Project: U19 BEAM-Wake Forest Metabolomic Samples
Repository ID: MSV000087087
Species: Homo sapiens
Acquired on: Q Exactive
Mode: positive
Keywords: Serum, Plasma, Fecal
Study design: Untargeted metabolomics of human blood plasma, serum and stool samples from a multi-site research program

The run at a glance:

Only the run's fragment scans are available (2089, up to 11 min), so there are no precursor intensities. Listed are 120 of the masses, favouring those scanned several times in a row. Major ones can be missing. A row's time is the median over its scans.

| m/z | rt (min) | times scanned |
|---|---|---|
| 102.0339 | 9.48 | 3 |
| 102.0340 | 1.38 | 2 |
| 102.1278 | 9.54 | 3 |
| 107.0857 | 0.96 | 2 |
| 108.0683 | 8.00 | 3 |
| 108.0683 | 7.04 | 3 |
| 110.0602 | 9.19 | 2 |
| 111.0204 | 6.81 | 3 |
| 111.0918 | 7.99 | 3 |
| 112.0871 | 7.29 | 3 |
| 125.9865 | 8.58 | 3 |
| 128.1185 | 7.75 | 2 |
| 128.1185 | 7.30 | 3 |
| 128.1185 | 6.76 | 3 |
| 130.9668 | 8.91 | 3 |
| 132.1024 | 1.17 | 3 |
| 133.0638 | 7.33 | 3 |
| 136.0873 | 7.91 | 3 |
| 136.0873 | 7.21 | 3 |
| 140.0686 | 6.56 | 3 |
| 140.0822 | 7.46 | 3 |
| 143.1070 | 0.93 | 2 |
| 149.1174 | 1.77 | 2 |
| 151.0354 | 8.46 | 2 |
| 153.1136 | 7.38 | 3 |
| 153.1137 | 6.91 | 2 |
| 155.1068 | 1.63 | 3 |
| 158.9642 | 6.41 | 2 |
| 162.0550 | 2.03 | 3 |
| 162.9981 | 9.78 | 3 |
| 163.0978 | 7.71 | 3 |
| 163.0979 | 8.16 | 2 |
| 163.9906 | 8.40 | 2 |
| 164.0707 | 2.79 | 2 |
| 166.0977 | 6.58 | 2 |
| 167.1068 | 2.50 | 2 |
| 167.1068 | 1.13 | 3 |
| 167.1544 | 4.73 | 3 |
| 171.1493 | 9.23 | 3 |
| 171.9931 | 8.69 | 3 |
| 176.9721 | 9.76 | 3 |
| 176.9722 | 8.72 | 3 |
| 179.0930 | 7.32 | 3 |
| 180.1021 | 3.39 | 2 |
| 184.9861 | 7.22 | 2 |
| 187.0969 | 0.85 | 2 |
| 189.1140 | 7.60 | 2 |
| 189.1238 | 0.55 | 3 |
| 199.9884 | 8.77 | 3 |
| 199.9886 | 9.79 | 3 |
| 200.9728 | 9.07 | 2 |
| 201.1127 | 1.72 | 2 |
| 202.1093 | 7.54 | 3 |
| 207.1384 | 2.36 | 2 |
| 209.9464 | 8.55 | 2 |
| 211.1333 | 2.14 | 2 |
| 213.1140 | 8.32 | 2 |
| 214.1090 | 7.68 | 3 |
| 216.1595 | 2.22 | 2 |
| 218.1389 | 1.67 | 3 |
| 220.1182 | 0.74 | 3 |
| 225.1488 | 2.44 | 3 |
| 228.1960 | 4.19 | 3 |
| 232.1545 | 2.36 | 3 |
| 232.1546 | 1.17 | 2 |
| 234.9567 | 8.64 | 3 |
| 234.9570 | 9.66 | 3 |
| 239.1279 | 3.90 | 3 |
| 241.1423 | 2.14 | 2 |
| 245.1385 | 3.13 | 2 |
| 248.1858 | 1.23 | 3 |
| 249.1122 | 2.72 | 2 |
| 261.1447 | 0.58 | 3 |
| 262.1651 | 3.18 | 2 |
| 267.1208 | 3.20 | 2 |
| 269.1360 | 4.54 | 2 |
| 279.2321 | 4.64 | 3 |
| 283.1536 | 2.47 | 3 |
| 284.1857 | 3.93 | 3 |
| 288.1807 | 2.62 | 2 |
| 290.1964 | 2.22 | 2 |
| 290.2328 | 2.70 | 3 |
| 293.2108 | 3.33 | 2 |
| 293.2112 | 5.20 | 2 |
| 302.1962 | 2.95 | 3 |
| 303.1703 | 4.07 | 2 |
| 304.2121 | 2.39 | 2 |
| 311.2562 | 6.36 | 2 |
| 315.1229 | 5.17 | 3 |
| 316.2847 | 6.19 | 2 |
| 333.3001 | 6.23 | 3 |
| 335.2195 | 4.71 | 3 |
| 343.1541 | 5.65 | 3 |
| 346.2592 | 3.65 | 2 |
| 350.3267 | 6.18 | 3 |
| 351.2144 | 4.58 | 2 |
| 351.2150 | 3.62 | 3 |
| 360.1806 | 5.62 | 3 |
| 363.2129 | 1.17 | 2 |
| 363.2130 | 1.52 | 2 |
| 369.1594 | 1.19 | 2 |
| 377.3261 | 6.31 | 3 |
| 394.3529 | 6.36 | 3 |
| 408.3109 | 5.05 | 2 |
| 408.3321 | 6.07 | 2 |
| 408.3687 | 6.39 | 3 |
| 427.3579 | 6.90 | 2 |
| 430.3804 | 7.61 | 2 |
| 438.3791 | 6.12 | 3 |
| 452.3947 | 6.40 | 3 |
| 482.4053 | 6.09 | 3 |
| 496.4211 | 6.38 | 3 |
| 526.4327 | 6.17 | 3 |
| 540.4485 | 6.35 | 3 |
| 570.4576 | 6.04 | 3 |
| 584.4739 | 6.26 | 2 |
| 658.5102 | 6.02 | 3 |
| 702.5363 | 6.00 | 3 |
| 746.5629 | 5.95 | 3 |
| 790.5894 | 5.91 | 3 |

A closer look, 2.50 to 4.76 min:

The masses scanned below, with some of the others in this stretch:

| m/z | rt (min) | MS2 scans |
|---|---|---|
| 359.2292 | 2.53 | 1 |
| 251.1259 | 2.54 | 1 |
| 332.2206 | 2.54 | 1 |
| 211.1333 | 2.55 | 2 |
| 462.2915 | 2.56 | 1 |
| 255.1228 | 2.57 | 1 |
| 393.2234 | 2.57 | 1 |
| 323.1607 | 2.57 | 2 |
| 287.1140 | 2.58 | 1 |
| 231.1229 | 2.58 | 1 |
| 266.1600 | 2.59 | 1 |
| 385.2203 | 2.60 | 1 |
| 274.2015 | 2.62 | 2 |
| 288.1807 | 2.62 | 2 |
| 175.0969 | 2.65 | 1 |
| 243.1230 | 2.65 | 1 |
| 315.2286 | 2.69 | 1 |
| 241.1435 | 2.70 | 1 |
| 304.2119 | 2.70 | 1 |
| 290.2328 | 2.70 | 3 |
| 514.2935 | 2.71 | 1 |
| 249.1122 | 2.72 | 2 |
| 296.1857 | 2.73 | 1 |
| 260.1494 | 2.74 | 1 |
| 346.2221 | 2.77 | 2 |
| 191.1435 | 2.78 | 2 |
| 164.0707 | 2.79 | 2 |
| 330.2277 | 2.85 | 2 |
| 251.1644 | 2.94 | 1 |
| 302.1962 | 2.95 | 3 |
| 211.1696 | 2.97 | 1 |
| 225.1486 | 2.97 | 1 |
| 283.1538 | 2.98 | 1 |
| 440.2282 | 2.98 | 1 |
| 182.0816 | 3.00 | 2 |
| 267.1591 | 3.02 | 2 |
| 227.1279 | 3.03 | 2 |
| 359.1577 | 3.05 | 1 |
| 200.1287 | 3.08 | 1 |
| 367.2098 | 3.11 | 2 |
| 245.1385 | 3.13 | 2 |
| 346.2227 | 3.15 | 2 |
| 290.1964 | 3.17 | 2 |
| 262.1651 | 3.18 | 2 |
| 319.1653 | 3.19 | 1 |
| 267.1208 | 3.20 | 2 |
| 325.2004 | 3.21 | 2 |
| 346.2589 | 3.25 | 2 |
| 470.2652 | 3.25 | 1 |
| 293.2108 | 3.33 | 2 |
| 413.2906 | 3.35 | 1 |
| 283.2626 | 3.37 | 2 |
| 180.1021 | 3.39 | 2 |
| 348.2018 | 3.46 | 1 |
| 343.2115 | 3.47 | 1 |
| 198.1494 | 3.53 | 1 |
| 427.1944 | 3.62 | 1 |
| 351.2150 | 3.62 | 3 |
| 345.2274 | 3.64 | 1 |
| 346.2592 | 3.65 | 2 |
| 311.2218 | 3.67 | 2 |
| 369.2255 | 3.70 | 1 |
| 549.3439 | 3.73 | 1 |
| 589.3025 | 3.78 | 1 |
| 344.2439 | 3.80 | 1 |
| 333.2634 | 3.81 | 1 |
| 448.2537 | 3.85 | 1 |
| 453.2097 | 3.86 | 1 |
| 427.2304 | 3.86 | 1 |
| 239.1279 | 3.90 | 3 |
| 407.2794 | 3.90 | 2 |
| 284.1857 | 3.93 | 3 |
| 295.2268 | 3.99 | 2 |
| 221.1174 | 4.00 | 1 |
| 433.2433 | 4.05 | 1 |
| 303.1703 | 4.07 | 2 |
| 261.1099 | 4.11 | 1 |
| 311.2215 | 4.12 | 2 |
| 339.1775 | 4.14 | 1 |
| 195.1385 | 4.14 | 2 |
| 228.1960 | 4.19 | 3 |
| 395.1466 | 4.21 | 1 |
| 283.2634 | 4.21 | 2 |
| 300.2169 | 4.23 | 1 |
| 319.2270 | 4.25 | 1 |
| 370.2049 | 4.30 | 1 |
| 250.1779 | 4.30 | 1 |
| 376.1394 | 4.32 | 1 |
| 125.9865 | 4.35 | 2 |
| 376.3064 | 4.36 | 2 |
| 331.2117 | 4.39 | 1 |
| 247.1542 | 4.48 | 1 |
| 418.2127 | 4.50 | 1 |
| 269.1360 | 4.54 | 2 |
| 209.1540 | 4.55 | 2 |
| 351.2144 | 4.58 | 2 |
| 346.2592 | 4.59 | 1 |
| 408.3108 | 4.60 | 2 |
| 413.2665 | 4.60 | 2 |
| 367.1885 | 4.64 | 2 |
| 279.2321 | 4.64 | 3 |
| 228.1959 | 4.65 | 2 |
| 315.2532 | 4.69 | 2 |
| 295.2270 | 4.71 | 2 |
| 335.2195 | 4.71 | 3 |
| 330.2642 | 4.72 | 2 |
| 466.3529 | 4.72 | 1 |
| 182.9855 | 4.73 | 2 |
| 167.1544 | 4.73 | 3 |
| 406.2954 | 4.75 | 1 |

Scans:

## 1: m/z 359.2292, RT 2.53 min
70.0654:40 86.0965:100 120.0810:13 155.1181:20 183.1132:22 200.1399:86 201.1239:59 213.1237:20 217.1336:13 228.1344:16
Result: Tentatively Asn-Leu-Ile, CCC(C)C(NC(=O)C(CC(C)C)NC(=O)C(N)CC(N)=O)C(=O)O or a related isomer (C16H30N4O5, [M+H]+).
Peak formulas, by exact mass:
  228.1344 = C10H18N3O3+
  217.1336 = C13H17N2O+
  213.1237 = C10H17N2O3+
  201.1239 = C9H17N2O3+
  200.1399 = C9H18N3O2+
  183.1132 = C9H15N2O2+
  155.1181 = C8H15N2O+
  120.0810 = C8H10N+
  86.0965 = C5H12N+
  70.0654 = C4H8N+

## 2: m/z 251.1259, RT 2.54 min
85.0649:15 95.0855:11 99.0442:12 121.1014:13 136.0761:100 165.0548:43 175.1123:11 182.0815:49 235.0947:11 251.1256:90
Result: Composition C12H20NaO4+; not identified further. This ion alone may not settle the call.

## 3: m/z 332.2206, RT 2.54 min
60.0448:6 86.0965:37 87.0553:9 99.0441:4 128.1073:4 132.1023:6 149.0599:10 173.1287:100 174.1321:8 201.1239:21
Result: Low-mass fragments fit 132.1023 C6H14NO2+, 87.0553 C3H7N2O+, 86.0965 C5H12N+, 60.0448 C2H6NO+. Often a marker: 86.0965 (leucine or isoleucine immonium); isomers are possible. No formula scored well. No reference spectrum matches.

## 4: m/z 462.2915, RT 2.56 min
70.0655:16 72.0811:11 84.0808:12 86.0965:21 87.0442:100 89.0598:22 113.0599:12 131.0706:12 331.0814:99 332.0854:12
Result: Composition C19H44NO11+; not identified further. Likely class: Glycerolipids. A better scan would help confirm this.
Peak formulas, by exact mass:
  131.0706 = C6H11O3+
  113.0599 = C6H9O2+
  89.0598 = C4H9O2+
  87.0442 = C4H7O2+

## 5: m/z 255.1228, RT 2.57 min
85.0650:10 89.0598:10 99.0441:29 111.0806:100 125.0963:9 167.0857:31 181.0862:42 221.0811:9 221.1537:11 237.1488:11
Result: Best ion formula, uncertain: C13H19O5+. The call may need more than this one scan.
Peak formulas, by exact mass:
  221.0811 = C12H13O4+
  181.0862 = C10H13O3+ (C3H6O2 lost)
  125.0963 = C8H13O+
  111.0806 = C7H11O+
  99.0441 = C5H7O2+
  89.0598 = C4H9O2+
  85.0650 = C5H9O+

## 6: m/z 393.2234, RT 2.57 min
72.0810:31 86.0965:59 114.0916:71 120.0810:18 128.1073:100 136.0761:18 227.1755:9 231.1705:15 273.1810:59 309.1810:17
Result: Ion C17H33N2O8+, likely [M+H]+ of C17H32N2O8; structure open.
Peak formulas, by exact mass:
  309.1810 = C16H25N2O4+
  273.1810 = C13H25N2O4+
  231.1705 = C11H23N2O3+
  227.1755 = C12H23N2O2+
  136.0761 = C8H10NO+
  128.1073 = C7H14NO+
  120.0810 = C8H10N+
  114.0916 = C6H12NO+
  86.0965 = C5H12N+
  72.0810 = C4H10N+

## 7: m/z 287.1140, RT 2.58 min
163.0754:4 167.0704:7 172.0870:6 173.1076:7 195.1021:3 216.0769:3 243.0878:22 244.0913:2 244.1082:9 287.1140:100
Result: [M+H]+ of C14H14N4O3; best candidate, uncertain: 10-(2-hydroxyethyl)-7,8-dimethylbenzo[g]pteridine-2,4-dione, Cc1cc2nc3c(=O)[nH]c(=O)nc-3n(CCO)c2cc1C.
Peak formulas, by exact mass:
  287.1140 = C14H15N4O3+ (precursor)
  244.1082 = C13H14N3O2+ (HNCO lost)
  243.0878 = C12H11N4O2+ (C2H4O lost)
  216.0769 = C11H10N3O2+ (C3H5NO lost)
  173.1076 = C11H13N2+
  172.0870 = C10H10N3+
  167.0704 = C9H11O3+
  163.0754 = C10H11O2+
Ranked candidates for C14H14N4O3 [M+H]+:
  10-(2-hydroxyethyl)-7,8-dimethylbenzo[g]pteridine-2,4-dione, Cc1cc2nc3c(=O)[nH]c(=O)nc-3n(CCO)c2cc1C, p=54%
  Cc1cc2nc3nc(O)n(CCO)c(=O)c3nc2cc1C (in silico), p=3%
  something else, p=43%

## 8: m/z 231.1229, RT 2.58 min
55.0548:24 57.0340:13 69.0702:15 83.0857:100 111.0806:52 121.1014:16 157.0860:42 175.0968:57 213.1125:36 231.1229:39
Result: Losses from the precursor: H2O to 213.1125, C6H10O5 to 69.0702. Low-mass fragments fit 157.0860 C8H13O3+, 121.1014 C9H13+, 111.0806 C7H11O+, 83.0857 C6H11+, 69.0702 C5H9+, 57.0340 C3H5O+, 55.0548 C4H7+. No formula scored well. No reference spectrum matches.

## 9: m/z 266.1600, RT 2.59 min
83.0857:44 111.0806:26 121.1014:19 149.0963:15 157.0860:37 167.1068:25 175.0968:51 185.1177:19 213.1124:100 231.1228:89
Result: Tentatively the lipid MG 8:1;O2 (C11H20O6, [M+NH4]+).
Peak formulas, by exact mass:
  231.1228 = C11H19O5+ (H2O + NH3 lost)
  213.1124 = C11H17O4+ (2 H2O + NH3 lost)
  185.1177 = C10H17O3+
  175.0968 = C8H15O4+ (C3H9NO2 lost)
  167.1068 = C10H15O2+
  157.0860 = C8H13O3+
  149.0963 = C10H13O+
  121.1014 = C9H13+
  111.0806 = C7H11O+
  83.0857 = C6H11+

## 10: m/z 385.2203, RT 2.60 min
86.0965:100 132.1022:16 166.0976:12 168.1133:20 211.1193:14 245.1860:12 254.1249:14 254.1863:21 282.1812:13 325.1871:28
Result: Best ion formula, uncertain: C16H29N6O5+.
Peak formulas, by exact mass:
  325.1871 = C15H25N4O4+ (CH4N2O lost)
  282.1812 = C14H24N3O3+
  254.1863 = C13H24N3O2+
  254.1249 = C10H16N5O3+
  245.1860 = C12H25N2O3+
  211.1193 = C9H15N4O2+
  168.1133 = C8H14N3O+
  166.0976 = C8H12N3O+
  132.1022 = C6H14NO2+
  86.0965 = C5H12N+

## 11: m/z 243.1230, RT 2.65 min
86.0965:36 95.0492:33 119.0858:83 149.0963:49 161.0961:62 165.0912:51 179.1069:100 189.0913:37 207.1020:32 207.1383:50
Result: Losses from the precursor: 2 H2O to 207.1020, 3 H2O to 189.0913, CH2O2 + H2O to 179.1069. Low-mass fragments fit 165.0912 C10H13O2+, 149.0963 C10H13O+, 119.0858 C9H11+, 95.0492 C6H7O+, 86.0965 C5H12N+. Often a marker: 86.0965 (leucine or isoleucine immonium); isomers are possible. No formula scored well. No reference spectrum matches.

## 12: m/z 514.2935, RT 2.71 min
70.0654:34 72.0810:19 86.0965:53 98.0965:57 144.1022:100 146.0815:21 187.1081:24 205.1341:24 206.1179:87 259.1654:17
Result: Low-mass fragments fit 146.0815 C6H12NO3+, 144.1022 C7H14NO2+, 98.0965 C6H12N+, 86.0965 C5H12N+, 72.0810 C4H10N+, 70.0654 C4H8N+. Often a marker: 70.0654 (proline immonium); isomers are possible. No formula scored well. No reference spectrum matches.

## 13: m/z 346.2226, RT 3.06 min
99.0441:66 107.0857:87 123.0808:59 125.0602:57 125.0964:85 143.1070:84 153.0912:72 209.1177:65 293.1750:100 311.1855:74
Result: Ion C17H32NO6+, likely [M+NH4]+ of C17H28O6; structure open.
Peak formulas, by exact mass:
  311.1855 = C17H27O5+ (H2O + NH3 lost)
  293.1750 = C17H25O4+ (2 H2O + NH3 lost)
  153.0912 = C9H13O2+
  143.1070 = C8H15O2+
  125.0964 = C8H13O+
  125.0602 = C7H9O2+
  123.0808 = C8H11O+
  107.0857 = C8H11+
  99.0441 = C5H7O2+

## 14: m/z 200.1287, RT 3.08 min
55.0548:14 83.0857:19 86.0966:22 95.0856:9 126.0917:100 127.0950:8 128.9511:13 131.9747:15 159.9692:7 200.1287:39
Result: Composition C10H18NO3+; not identified further.
Peak formulas, by exact mass:
  200.1287 = C10H18NO3+ (precursor)
  126.0917 = C7H12NO+ (C3H6O2 lost)
  95.0856 = C7H11+
  86.0966 = C5H12N+
  83.0857 = C6H11+
  55.0548 = C4H7+

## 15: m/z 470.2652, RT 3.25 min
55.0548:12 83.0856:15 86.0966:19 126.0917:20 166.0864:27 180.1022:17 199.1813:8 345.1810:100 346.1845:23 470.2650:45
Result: Composition C26H36N3O5+; not identified further. Possibly formed in the source.
Peak formulas, by exact mass:
  470.2650 = C26H36N3O5+ (precursor)
  345.1810 = C19H25N2O4+
  199.1813 = C11H23N2O+
  180.1022 = C10H14NO2+
  166.0864 = C9H12NO2+
  126.0917 = C7H12NO+
  86.0966 = C5H12N+
  83.0856 = C6H11+
  55.0548 = C4H7+

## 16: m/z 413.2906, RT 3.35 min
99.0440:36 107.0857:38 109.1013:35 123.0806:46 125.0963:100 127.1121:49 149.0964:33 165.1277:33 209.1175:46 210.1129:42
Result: Best ion formula, uncertain: C23H41O6+.
Peak formulas, by exact mass:
  209.1175 = C12H17O3+
  165.1277 = C11H17O+
  149.0964 = C10H13O+
  127.1121 = C8H15O+
  125.0963 = C8H13O+
  123.0806 = C8H11O+
  109.1013 = C8H13+
  107.0857 = C8H11+
  99.0440 = C5H7O2+

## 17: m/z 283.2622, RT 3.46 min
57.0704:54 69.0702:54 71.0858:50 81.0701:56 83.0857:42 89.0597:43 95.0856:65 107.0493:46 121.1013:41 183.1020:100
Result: Low-mass fragments fit 95.0856 C7H11+, 89.0597 C4H9O2+, 83.0857 C6H11+, 81.0701 C6H9+, 71.0858 C5H11+, 69.0702 C5H9+, 57.0704 C4H9+. Often a marker: 89.0597 (polyethylene glycol unit); isomers are possible. No formula scored well. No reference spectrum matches.

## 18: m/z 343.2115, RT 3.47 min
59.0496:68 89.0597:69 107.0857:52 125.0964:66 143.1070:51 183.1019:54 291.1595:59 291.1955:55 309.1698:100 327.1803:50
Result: Composition C18H31O6+; not identified further.
Peak formulas, by exact mass:
  327.1803 = C17H27O6+ (CH4 lost)
  309.1698 = C17H25O5+
  291.1595 = C17H23O4+
  183.1019 = C10H15O3+
  143.1070 = C8H15O2+
  125.0964 = C8H13O+
  107.0857 = C8H11+
  89.0597 = C4H9O2+
  59.0496 = C3H7O+

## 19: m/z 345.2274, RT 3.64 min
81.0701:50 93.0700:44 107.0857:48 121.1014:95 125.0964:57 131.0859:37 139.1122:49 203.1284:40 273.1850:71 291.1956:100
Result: Composition C18H33O6+; not identified further.
Peak formulas, by exact mass:
  291.1956 = C18H27O3+ (3 H2O lost)
  273.1850 = C18H25O2+
  203.1284 = C10H19O4+
  139.1122 = C9H15O+
  131.0859 = C10H11+
  125.0964 = C8H13O+
  121.1014 = C9H13+
  107.0857 = C8H11+
  93.0700 = C7H9+
  81.0701 = C6H9+

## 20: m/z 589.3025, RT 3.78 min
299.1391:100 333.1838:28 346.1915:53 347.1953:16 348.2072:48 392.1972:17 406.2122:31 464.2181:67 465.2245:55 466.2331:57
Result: Ion C33H41N4O6+, likely [M+H]+ of C33H40N4O6; structure open.
Peak formulas, by exact mass:
  466.2331 = C26H32N3O5+
  464.2181 = C26H30N3O5+
  406.2122 = C24H28N3O3+
  392.1972 = C23H26N3O3+
  348.2072 = C22H26N3O+
  346.1915 = C22H24N3O+
  333.1838 = C21H23N3O+•
  299.1391 = C17H19N2O3+

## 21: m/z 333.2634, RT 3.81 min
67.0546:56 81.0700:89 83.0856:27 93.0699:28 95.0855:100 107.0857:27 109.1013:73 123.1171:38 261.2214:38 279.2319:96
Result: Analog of 13,14-dihydro Prostaglandin F1-alpha (CCCCCC(O)CCC1C(O)CC(O)C1CCCCCCC(=O)O); mass difference -26.0157, -C2H2. That gives C18H36O5 ([M+H]+). Suggests C2H2 fewer. The scaffold is a hypothesis.
Peak formulas, by exact mass:
  279.2319 = C18H31O2+ (3 H2O lost)
  261.2214 = C18H29O+
  123.1171 = C9H15+
  109.1013 = C8H13+
  107.0857 = C8H11+
  95.0855 = C7H11+
  93.0699 = C7H9+
  83.0856 = C6H11+
  81.0700 = C6H9+
  67.0546 = C5H7+

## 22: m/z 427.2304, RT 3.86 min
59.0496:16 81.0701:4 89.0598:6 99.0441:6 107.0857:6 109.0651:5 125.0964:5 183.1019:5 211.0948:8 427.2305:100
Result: Ion C20H36NaO8+, likely [M+Na]+ of C20H36O8; structure open.
Peak formulas, by exact mass:
  427.2305 = C20H36NaO8+ (precursor)
  211.0948 = C9H16NaO4+
  183.1019 = C10H15O3+
  125.0964 = C8H13O+
  109.0651 = C7H9O+
  107.0857 = C8H11+
  99.0441 = C5H7O2+
  89.0598 = C4H9O2+
  81.0701 = C6H9+
  59.0496 = C3H7O+

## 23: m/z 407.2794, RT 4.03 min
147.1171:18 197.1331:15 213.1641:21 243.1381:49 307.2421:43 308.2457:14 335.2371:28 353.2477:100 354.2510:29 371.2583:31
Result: Putatively 3-alpha-7-beta-12-keto (C24H38O5, [M+H]+): CC(CCC(=O)O)C1CCC2C3C(O)CC4CC(O)CCC4(C)C3CC(=O)C12C.
Peak formulas, by exact mass:
  371.2583 = C24H35O3+ (2 H2O lost)
  353.2477 = C24H33O2+ (3 H2O lost)
  335.2371 = C24H31O+
  307.2421 = C23H31+
  213.1641 = C16H21+
  197.1331 = C15H17+
  147.1171 = C11H15+

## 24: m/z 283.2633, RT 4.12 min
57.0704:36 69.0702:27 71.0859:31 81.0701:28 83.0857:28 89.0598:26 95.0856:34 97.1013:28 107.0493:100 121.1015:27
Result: Ion C18H35O2+, likely [M+H]+ of C18H34O2; structure open.
Peak formulas, by exact mass:
  121.1015 = C9H13+
  97.1013 = C7H13+
  95.0856 = C7H11+
  83.0857 = C6H11+
  81.0701 = C6H9+
  71.0859 = C5H11+
  69.0702 = C5H9+
  57.0704 = C4H9+

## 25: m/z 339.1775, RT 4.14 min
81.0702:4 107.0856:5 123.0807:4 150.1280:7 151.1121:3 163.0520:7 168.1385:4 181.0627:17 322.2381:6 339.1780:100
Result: Ion C16H28NaO6+, likely [M+Na]+ of C16H28O6; structure open. This ion alone may not settle the call.
Peak formulas, by exact mass:
  339.1780 = C16H28NaO6+ (precursor)
  151.1121 = C10H15O+
  123.0807 = C8H11O+
  107.0856 = C8H11+
  81.0702 = C6H9+

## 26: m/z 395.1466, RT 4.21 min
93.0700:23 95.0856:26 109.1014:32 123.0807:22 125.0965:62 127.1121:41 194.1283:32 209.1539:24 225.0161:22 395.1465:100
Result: Low-mass fragments fit 127.1121 C8H15O+, 125.0965 C8H13O+, 123.0807 C8H11O+, 109.1014 C8H13+, 95.0856 C7H11+, 93.0700 C7H9+. Formula candidates: C21H24NaO6+ 0.11. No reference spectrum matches.

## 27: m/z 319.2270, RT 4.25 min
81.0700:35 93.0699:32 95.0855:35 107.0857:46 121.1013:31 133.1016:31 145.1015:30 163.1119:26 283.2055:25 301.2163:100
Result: Composition C20H31O3+; not identified further.
Peak formulas, by exact mass:
  301.2163 = C20H29O2+ (H2O lost)
  283.2055 = C20H27O+ (2 H2O lost)
  163.1119 = C11H15O+
  145.1015 = C11H13+
  133.1016 = C10H13+
  121.1013 = C9H13+
  107.0857 = C8H11+
  95.0855 = C7H11+
  93.0699 = C7H9+
  81.0700 = C6H9+

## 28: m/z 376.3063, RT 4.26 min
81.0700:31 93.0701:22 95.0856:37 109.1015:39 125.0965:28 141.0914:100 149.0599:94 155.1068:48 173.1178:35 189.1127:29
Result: Ion C20H42NO5+, likely [M+NH4]+ of C20H38O5; structure open.
Peak formulas, by exact mass:
  189.1127 = C9H17O4+
  173.1178 = C9H17O3+
  155.1068 = C9H15O2+
  149.0599 = C9H9O2+
  141.0914 = C8H13O2+
  125.0965 = C8H13O+
  109.1015 = C8H13+
  95.0856 = C7H11+
  93.0701 = C7H9+
  81.0700 = C6H9+

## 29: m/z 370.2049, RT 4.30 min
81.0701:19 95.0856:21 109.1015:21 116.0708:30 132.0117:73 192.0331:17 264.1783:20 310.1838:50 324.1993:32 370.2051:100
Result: Ion C19H32NO4S+, likely [M+H]+ of C19H31NO4S; structure open.
Peak formulas, by exact mass:
  370.2051 = C19H32NO4S+ (precursor)
  324.1993 = C18H30NO2S+ (CH2O2 lost)
  310.1838 = C17H28NO2S+ (C2H4O2 lost)
  264.1783 = C16H26NS+
  192.0331 = C6H10NO4S+
  132.0117 = C4H6NO2S+
  116.0708 = C5H10NO2+
  109.1015 = C8H13+
  95.0856 = C7H11+
  81.0701 = C6H9+

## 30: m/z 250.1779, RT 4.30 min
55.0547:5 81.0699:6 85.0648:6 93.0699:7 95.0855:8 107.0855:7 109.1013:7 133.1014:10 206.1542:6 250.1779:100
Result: Composition C13H25NNaO2+; not identified further. This ion alone may not settle the call.
Peak formulas, by exact mass:
  250.1779 = C13H25NNaO2+ (precursor)
  133.1014 = C10H13+
  109.1013 = C8H13+
  107.0855 = C8H11+
  95.0855 = C7H11+
  93.0699 = C7H9+
  85.0648 = C5H9O+
  81.0699 = C6H9+
  55.0547 = C4H7+

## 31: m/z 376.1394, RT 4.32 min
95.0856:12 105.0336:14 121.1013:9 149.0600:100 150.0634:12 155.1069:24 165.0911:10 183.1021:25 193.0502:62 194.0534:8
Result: Ion C19H22NO7+, likely [M+NH4]+ of C19H18O7; structure open.
Peak formulas, by exact mass:
  193.0502 = C10H9O4+
  183.1021 = C10H15O3+
  165.0911 = C10H13O2+
  155.1069 = C9H15O2+
  149.0600 = C9H9O2+
  121.1013 = C9H13+
  105.0336 = C7H5O+
  95.0856 = C7H11+

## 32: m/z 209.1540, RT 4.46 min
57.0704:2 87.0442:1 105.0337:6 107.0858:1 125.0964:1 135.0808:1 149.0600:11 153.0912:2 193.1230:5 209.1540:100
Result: Best ion formula, uncertain: C13H21O2+.
Peak formulas, by exact mass:
  209.1540 = C13H21O2+ (precursor)
  193.1230 = C12H17O2+ (CH4 lost)
  153.0912 = C9H13O2+ (C4H8 lost)
  135.0808 = C9H11O+ (C4H10O lost)
  125.0964 = C8H13O+ (C5H8O lost)
  107.0858 = C8H11+
  105.0337 = C7H5O+
  87.0442 = C4H7O2+
  57.0704 = C4H9+

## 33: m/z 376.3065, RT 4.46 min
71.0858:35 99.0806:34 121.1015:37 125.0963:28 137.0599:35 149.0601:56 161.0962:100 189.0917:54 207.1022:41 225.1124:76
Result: Ion C20H42NO5+, likely [M+NH4]+ of C20H38O5; structure open. A better scan would help confirm this.
Peak formulas, by exact mass:
  161.0962 = C11H13O+
  149.0601 = C9H9O2+
  137.0599 = C8H9O2+
  125.0963 = C8H13O+
  121.1015 = C9H13+
  99.0806 = C6H11O+
  71.0858 = C5H11+

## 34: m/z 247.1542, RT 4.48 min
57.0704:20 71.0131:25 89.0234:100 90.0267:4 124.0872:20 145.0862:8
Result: [M+H]+ of C12H22O5; best candidate, uncertain: dibutyl (s)-malate, CCCCOC(=O)CC(O)C(=O)OCCCC.
Peak formulas, by exact mass:
  145.0862 = C7H13O3+
  89.0234 = C3H5O3+
  71.0131 = C3H3O2+
  57.0704 = C4H9+
Ranked candidates for C12H22O5 [M+H]+:
  dibutyl (s)-malate, CCCCOC(=O)CC(O)C(=O)OCCCC, p=67%
  something else, p=33%

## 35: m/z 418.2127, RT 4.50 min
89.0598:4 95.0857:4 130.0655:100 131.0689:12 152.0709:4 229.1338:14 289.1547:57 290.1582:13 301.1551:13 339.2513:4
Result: Ion C25H28N3O3+, likely [M+H]+ of C25H27N3O3; structure open.
Peak formulas, by exact mass:
  301.1551 = C17H21N2O3+
  289.1547 = C16H21N2O3+
  229.1338 = C14H17N2O+
  130.0655 = C9H8N+

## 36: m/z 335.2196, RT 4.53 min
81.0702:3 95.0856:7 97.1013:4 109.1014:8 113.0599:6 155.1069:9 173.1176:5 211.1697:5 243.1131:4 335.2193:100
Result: Best ion formula, uncertain: C18H32NaO4+. A better scan would help confirm this.
Peak formulas, by exact mass:
  335.2193 = C18H32NaO4+ (precursor)
  211.1697 = C13H23O2+
  173.1176 = C9H17O3+
  155.1069 = C9H15O2+
  113.0599 = C6H9O2+
  109.1014 = C8H13+
  97.1013 = C7H13+
  95.0856 = C7H11+
  81.0702 = C6H9+

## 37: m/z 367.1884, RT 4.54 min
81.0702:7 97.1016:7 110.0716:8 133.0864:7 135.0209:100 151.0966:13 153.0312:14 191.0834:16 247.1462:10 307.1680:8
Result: Best ion formula, uncertain: C18H32KO5+. This ion alone may not settle the call.
Peak formulas, by exact mass:
  307.1680 = C16H28KO3+ (C2H4O2 lost)
  247.1462 = C14H24KO+
  191.0834 = C10H16KO+
  153.0312 = C6H10KO2+
  151.0966 = C6H15O4+
  135.0209 = C6H8KO+
  97.1016 = C7H13+
  81.0702 = C6H9+

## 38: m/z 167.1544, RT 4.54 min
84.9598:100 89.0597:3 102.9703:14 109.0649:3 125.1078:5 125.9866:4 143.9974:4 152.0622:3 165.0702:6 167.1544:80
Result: Best ion formula, uncertain: C10H19N2+. The call may need more than this one scan.

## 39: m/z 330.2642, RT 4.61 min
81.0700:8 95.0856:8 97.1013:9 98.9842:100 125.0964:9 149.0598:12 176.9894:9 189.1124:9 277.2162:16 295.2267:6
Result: Ion C18H36NO4+, likely [M+NH4]+ of C18H32O4; structure open. Some main peaks are unassigned, so the spectrum may be mixed.

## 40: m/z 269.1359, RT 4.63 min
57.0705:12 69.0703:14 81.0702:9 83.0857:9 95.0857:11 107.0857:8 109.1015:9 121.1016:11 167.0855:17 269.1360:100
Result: Comes out with scan 34, and the two masses fit one molecule, C12H22O5, as [M+H]+ there and [M+Na]+ here. The ion is then C12H22NaO5+.
Peak formulas, by exact mass:
  269.1360 = C12H22NaO5+ (precursor)
  121.1016 = C9H13+
  109.1015 = C8H13+
  107.0857 = C8H11+
  95.0857 = C7H11+
  83.0857 = C6H11+
  81.0702 = C6H9+
  69.0703 = C5H9+
  57.0705 = C4H9+

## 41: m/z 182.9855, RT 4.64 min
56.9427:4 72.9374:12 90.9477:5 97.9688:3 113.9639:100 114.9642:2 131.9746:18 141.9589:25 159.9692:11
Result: Likely inorganic or metal-containing ion.

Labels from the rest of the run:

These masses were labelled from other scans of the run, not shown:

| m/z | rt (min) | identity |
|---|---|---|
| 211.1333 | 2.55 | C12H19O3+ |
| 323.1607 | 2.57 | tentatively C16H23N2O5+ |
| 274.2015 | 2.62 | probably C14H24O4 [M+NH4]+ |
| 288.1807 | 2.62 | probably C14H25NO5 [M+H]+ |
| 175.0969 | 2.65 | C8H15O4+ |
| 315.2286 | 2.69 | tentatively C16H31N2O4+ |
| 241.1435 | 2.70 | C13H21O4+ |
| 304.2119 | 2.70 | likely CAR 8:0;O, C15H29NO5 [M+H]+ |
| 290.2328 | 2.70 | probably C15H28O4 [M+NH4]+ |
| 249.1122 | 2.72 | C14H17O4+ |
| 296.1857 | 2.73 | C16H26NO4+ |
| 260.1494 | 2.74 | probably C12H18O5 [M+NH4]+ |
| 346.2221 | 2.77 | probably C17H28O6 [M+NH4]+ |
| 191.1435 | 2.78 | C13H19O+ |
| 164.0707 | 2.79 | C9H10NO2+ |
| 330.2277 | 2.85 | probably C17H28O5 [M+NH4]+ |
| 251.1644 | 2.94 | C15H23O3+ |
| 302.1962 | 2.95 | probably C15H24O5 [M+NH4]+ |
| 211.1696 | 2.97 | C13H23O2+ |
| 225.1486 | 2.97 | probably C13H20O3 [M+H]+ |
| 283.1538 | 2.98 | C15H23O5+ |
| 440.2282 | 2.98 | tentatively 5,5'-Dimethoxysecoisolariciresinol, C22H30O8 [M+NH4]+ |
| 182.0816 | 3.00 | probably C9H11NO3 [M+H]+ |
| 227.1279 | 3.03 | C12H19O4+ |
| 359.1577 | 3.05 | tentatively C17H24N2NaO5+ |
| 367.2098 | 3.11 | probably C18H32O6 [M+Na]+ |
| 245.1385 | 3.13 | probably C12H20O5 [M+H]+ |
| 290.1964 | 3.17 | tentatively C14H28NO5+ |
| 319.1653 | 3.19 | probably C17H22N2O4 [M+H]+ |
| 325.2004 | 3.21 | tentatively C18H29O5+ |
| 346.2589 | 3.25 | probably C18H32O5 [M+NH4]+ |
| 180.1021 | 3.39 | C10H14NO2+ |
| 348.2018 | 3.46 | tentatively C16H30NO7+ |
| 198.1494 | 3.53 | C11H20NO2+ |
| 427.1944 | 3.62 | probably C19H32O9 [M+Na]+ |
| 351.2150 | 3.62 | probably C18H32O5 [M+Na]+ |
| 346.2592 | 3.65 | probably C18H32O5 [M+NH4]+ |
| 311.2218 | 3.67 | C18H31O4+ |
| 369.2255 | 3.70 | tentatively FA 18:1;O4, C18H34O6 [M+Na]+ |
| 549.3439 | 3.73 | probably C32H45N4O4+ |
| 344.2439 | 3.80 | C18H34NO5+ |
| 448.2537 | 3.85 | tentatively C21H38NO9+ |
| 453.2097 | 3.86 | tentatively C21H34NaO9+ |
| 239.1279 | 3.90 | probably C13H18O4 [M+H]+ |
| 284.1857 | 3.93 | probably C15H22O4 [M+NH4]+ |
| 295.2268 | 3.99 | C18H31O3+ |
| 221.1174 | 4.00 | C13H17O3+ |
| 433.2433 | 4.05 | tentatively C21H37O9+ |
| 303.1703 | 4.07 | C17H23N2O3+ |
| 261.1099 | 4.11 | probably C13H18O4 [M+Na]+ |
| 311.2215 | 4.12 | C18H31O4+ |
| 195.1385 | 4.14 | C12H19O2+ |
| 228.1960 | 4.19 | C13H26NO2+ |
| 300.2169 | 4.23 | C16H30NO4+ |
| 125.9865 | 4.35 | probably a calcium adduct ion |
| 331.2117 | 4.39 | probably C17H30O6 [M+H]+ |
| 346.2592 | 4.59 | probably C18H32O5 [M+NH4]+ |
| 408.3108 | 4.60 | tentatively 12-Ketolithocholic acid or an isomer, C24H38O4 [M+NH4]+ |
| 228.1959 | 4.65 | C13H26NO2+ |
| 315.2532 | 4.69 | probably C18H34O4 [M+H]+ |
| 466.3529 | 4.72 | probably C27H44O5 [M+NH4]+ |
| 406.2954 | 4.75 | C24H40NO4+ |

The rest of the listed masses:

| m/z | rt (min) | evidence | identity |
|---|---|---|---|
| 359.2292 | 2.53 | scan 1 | tentatively Asn-Leu-Ile or an isomer, C16H30N4O5 [M+H]+ |
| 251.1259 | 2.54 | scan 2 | probably C12H20NaO4+ |
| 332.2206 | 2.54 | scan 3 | unknown |
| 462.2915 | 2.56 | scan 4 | probably C19H44NO11+ |
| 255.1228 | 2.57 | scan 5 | tentatively C13H19O5+ |
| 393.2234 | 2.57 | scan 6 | probably C17H32N2O8 [M+H]+ |
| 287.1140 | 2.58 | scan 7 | tentatively 10-(2-hydroxyethyl)-7,8-dimethylbenzo[g]pteridine-2,4-dione, C14H14N4O3 [M+H]+ |
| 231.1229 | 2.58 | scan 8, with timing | probably [M+H-H2O]+ of the molecule that gives 266.1600 (tentatively MG 8:1;O2) |
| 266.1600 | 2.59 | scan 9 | tentatively MG 8:1;O2, C11H20O6 [M+NH4]+ |
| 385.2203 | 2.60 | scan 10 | tentatively C16H29N6O5+ |
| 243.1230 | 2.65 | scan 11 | unknown |
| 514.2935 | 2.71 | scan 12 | unknown |
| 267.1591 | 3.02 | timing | probably [M+H-H2O]+ of the molecule that gives 302.1962 (C15H24O5) |
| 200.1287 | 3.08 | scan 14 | C10H18NO3+ |
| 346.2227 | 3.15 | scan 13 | probably C17H28O6 [M+NH4]+ |
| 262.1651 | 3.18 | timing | probably [M+NH4]+ of the molecule that gives 245.1385 (C12H20O5) |
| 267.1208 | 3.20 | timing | probably [M+Na]+ of the molecule that gives 245.1385 (C12H20O5) |
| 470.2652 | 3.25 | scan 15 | probably C26H36N3O5+ |
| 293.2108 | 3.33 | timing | probably [M+H-2H2O]+ of the molecule that gives 346.2589 (C18H32O5) |
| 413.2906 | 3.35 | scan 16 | tentatively C23H41O6+ |
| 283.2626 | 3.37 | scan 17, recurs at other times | unknown (perhaps background, or a peak's tail) |
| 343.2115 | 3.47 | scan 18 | C18H31O6+ |
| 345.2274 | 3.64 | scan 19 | C18H33O6+ |
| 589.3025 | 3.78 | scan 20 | probably C33H40N4O6 [M+H]+ |
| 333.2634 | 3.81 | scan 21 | probably C18H36O5 [M+H]+ |
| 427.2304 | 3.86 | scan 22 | probably C20H36O8 [M+Na]+ |
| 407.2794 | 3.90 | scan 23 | putatively 3-alpha-7-beta-12-keto, C24H38O5 [M+H]+ |
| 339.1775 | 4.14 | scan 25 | probably C16H28O6 [M+Na]+ |
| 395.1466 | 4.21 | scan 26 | unknown |
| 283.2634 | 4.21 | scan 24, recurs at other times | probably C18H34O2 [M+H]+ (perhaps background, or a peak's tail) |
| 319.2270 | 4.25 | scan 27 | C20H31O3+ |
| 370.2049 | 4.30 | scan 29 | probably C19H31NO4S [M+H]+ |
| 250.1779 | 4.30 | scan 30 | probably C13H25NNaO2+ |
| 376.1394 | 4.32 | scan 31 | probably C19H18O7 [M+NH4]+ |
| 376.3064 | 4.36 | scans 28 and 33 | probably C20H38O5 [M+NH4]+ |
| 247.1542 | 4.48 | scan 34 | tentatively dibutyl (s)-malate, C12H22O5 [M+H]+, usually a lab contaminant |
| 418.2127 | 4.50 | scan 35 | probably C25H27N3O3 [M+H]+ |
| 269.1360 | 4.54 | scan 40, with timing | probably [M+Na]+ of the molecule that gives 247.1542 (tentatively dibutyl (s)-malate), usually a lab contaminant |
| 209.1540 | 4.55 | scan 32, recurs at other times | tentatively C13H21O2+ (perhaps background, or a peak's tail) |
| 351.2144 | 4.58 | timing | probably [M+Na]+ of the molecule that gives 346.2592 (C18H32O5) |
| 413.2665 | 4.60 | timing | probably [M+Na]+ of the molecule that gives 408.3108 (tentatively 12-Ketolithocholic acid or an isomer) |
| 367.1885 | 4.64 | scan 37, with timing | probably [M+K]+ of the molecule that gives 346.2592 (C18H32O5) |
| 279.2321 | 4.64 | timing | probably [M+H-2H2O]+ of the molecule that gives 315.2532 (C18H34O4) |
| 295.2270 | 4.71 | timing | probably [M+H-H2O]+ of the molecule that gives 330.2642 (C18H32O4) |
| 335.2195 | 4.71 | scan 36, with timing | probably [M+Na]+ of the molecule that gives 330.2642 (C18H32O4) |
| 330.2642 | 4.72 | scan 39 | probably C18H32O4 [M+NH4]+ (the spectrum may be mixed) |
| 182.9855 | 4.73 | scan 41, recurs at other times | probably an inorganic or metal-containing ion (perhaps background, or a peak's tail) |
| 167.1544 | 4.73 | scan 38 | tentatively C10H19N2+ |

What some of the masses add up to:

- At 2.59 min, 2 masses probably come from one molecule, tentatively MG 8:1;O2 (C11H20O6): 266.1600 [M+NH4]+ and 231.1229 [M+H-H2O]+.
- At 2.95 min, 2 masses probably come from one molecule, C15H24O5: 302.1962 [M+NH4]+ and 267.1591 [M+H-H2O]+.
- At 3.13 min, 3 masses probably come from one molecule, C12H20O5: 245.1385 [M+H]+, 267.1208 [M+Na]+ and 262.1651 [M+NH4]+.
- At 3.25 min, 2 masses probably come from one molecule, C18H32O5: 346.2589 [M+NH4]+ and 293.2108 [M+H-2H2O]+.
- At 4.48 min, 2 masses probably come from one molecule, tentatively dibutyl (s)-malate (C12H22O5), usually a lab contaminant: 247.1542 [M+H]+ and 269.1360 [M+Na]+.
- At 4.59 min, 3 masses probably come from one molecule, C18H32O5: 346.2592 [M+NH4]+, 351.2144 [M+Na]+ and 367.1885 [M+K]+.
- At 4.60 min, 2 masses probably come from one molecule, tentatively 12-Ketolithocholic acid or an isomer (C24H38O4): 408.3108 [M+NH4]+ and 413.2665 [M+Na]+.
- At 4.69 min, 2 masses probably come from one molecule, C18H34O4: 315.2532 [M+H]+ and 279.2321 [M+H-2H2O]+.
- At 4.72 min, 3 masses probably come from one molecule, C18H32O4: 330.2642 [M+NH4]+, 335.2195 [M+Na]+ and 295.2270 [M+H-H2O]+.